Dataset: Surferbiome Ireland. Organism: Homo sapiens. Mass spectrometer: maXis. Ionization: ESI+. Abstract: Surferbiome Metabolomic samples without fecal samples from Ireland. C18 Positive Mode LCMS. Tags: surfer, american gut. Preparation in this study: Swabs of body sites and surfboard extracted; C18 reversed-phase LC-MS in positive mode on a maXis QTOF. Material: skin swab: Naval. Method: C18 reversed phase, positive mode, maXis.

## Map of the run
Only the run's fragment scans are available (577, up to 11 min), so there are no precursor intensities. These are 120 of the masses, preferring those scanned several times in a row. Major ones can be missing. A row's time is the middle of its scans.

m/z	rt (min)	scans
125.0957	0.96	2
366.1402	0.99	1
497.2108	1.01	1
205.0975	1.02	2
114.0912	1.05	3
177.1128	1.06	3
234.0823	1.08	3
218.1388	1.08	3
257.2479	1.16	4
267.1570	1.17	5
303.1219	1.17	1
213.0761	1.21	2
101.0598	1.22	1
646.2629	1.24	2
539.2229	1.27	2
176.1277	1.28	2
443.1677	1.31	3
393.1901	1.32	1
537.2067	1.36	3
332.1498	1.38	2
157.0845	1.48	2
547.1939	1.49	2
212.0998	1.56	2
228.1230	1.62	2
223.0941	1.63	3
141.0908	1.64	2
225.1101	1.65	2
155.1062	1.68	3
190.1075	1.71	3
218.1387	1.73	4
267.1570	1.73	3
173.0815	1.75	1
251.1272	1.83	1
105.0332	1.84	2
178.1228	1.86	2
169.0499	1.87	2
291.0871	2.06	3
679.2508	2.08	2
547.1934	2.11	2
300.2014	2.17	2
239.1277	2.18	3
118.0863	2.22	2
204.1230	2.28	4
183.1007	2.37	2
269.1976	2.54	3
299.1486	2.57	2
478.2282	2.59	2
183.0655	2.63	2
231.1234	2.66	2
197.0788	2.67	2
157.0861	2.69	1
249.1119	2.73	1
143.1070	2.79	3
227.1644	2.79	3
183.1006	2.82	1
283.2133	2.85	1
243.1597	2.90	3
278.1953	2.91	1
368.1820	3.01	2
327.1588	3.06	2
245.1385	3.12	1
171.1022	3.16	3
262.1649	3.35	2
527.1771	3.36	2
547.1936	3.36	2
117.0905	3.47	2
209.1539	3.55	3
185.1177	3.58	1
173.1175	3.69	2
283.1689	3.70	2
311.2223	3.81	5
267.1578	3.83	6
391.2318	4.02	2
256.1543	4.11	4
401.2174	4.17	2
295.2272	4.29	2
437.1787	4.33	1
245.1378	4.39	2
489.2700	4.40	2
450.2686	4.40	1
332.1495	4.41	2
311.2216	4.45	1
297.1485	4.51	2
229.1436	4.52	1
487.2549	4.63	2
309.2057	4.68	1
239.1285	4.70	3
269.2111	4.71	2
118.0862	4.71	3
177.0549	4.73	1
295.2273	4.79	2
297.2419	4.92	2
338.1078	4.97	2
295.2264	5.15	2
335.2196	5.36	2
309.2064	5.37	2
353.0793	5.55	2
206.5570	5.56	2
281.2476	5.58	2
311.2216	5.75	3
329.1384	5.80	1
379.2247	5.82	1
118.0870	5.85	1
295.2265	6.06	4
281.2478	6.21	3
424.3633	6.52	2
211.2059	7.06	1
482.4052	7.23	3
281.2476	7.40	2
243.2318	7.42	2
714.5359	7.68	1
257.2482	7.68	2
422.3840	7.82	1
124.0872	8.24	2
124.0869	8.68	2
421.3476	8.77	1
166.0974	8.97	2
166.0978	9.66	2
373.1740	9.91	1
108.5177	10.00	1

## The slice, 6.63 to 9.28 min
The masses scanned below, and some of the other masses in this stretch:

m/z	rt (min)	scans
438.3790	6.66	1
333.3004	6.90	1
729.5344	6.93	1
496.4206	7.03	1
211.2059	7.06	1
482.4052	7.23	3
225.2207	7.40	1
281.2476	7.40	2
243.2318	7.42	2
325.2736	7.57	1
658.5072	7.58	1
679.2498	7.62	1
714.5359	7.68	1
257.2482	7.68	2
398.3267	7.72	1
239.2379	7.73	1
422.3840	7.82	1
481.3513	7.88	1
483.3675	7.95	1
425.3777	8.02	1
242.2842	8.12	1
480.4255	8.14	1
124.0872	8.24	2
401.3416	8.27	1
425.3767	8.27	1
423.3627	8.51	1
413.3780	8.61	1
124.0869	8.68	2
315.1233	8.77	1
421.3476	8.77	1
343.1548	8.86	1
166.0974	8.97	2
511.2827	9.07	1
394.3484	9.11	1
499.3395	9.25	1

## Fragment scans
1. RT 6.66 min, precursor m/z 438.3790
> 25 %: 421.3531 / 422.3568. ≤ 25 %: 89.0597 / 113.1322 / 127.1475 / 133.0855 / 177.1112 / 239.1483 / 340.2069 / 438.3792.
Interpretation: C23H52NO6+; most likely C23H48O6 as [M+NH4]+. No structure assigned. Estimated probability 0.96.
Candidates for C23H48O6 [M+NH4]+, with the chance of each:
- 2-[2-[2-[2-(2-tridecoxyethoxy)ethoxy]ethoxy]ethoxy]ethanol, CCCCCCCCCCCCCOCCOCCOCCOCCOCCO 0.37
- CCCCCCCCCCC(C)COCCOCCOCCOCCOCCO (in silico) 0.03
- other 0.60
Peak assignments:
- 438.3792 C23H52NO6+ precursor
- 421.3531 C23H49O6+ (NH3 lost)
- 239.1483 C10H23O6+ (C13H29N lost)

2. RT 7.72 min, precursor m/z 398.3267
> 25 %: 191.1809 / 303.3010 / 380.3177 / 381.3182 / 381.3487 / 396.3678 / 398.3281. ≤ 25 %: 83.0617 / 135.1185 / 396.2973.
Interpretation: Ion formula probably C23H44NO4+. Some main peaks are unassigned, so the spectrum may be mixed.

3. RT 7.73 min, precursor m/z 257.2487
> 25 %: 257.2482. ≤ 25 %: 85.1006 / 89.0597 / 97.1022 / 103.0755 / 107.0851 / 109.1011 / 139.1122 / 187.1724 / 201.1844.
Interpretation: The ion is C16H33O2+. Estimated probability 0.99. Class: Fatty Acyls.
Candidates for C16H32O2 [M+H]+, with the chance of each:
- Methyl pentadecanoate, CCCCCCCCCCCCCCC(=O)OC 0.50
- other 0.50
Peak assignments:
- 201.1844 C12H25O2+ (C4H8 lost)
- 139.1122 C9H15O+
- 109.1011 C8H13+
- 107.0851 C8H11+
- 103.0755 C5H11O2+ (C11H22 lost)
- 97.1022 C7H13+ (C9H20O2 lost)
- 85.1006 C6H13+ (C10H20O2 lost)

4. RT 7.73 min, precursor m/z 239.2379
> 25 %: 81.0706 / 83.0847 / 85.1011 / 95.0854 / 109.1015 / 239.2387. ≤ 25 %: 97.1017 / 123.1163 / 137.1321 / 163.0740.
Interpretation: The ion is C16H31O+. Estimated probability 1.00. Class: Fatty Acyls.
Peak assignments:
- 239.2387 C16H31O+ precursor
- 137.1321 C10H17+ (C6H14O lost)
- 123.1163 C9H15+ (C7H16O lost)
- 109.1015 C8H13+ (C8H18O lost)
- 97.1017 C7H13+ (C9H18O lost)
- 95.0854 C7H11+ (C9H20O lost)
- 85.1011 C6H13+ (C10H18O lost)
- 83.0847 C6H11+ (C10H20O lost)
- 81.0706 C6H9+ (C10H22O lost)

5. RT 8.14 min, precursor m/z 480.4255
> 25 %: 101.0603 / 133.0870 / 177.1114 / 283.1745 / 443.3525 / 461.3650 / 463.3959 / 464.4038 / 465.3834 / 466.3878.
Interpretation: Ion formula probably C26H58NO6+. A better scan would help confirm this. Some main peaks are unassigned, so the spectrum may be mixed.

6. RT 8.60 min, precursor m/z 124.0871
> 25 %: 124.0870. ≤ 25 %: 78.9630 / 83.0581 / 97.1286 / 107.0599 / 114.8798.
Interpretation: C6H10N3+; most likely C6H9N3 as [M+H]+. No structure assigned.

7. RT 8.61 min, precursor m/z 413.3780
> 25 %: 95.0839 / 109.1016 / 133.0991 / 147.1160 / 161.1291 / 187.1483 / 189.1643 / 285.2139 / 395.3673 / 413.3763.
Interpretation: The ion is C29H49O+.

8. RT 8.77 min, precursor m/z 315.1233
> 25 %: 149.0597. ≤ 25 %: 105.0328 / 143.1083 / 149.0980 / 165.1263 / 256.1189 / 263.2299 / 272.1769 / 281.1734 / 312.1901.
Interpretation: C18H19O5+; most likely C18H18O5 as [M+H]+. No structure assigned. Estimated probability 0.85.
Candidates for C18H18O5 [M+H]+, with the chance of each:
- Diethylene glycol dibenzoate, O=C(OCCOCCOC(=O)c1ccccc1)c1ccccc1 0.43
- other 0.57
Peak assignments:
- 149.0597 C9H9O2+ (C9H10O3 lost)
- 105.0328 C7H5O+

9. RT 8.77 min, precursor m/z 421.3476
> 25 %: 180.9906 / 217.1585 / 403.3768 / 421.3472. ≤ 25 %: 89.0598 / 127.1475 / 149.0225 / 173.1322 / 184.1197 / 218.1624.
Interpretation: Ion formula probably C30H45O+.

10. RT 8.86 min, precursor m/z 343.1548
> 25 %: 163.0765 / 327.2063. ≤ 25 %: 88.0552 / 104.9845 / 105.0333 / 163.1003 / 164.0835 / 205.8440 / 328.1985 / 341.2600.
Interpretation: The ion is C20H23O5+.

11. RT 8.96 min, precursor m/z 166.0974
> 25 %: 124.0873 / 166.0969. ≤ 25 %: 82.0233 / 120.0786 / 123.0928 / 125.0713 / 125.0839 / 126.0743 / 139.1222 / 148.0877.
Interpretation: Ion formula probably C8H12N3O+. Estimated probability 0.89. Class: Organonitrogen compounds. A better scan would help confirm this.
Peak assignments:
- 166.0969 C8H12N3O+ precursor
- 148.0877 C8H10N3+ (H2O lost)
- 125.0713 C6H9N2O+ (C2H3N lost)
- 124.0873 C6H10N3+ (C2H2O lost)

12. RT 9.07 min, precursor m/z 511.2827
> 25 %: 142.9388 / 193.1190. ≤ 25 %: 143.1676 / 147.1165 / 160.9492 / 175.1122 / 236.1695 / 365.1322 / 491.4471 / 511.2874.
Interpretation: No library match. No formula scored well. Fragments with one fitting formula: 147.1165 C11H15+.

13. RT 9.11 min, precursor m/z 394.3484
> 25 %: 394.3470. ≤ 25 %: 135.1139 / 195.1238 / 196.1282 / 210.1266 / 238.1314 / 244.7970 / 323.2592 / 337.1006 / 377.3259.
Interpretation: Ion formula probably C28H44N+. This spectrum alone may not be enough to confirm it.

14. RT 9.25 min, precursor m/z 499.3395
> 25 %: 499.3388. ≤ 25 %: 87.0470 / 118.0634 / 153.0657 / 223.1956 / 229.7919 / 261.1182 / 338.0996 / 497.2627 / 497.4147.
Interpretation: Ion formula probably C29H48NaO5+. This ion alone may not settle the call.

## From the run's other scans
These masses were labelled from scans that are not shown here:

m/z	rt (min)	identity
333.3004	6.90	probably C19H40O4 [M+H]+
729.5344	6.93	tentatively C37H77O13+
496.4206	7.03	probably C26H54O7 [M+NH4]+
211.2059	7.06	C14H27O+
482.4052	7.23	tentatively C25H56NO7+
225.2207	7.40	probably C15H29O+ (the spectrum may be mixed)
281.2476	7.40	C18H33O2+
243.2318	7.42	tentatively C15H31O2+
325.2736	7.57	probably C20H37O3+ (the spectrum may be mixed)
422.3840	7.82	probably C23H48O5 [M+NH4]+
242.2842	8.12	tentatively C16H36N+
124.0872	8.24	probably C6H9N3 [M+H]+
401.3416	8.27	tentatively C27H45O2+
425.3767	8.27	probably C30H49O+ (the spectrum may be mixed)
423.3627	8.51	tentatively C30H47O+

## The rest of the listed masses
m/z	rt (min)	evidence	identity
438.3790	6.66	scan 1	probably C23H48O6 [M+NH4]+
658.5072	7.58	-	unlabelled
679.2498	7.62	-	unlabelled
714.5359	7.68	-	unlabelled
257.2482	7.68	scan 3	C16H33O2+
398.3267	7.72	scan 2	tentatively C23H44NO4+ (the spectrum may be mixed)
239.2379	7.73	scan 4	C16H31O+
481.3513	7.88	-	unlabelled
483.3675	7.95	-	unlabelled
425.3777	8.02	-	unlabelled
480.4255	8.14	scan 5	tentatively C26H58NO6+ (the spectrum may be mixed)
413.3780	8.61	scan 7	probably C29H49O+
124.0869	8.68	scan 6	probably C6H9N3 [M+H]+
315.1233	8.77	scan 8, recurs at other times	probably C18H18O5 [M+H]+ (perhaps background, or a peak's tail)
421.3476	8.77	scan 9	tentatively C30H45O+
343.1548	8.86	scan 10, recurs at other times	probably C20H23O5+ (perhaps background, or a peak's tail)
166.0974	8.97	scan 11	tentatively C8H12N3O+
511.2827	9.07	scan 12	unlabelled
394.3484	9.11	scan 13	tentatively C28H44N+
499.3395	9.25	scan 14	tentatively C29H48NaO5+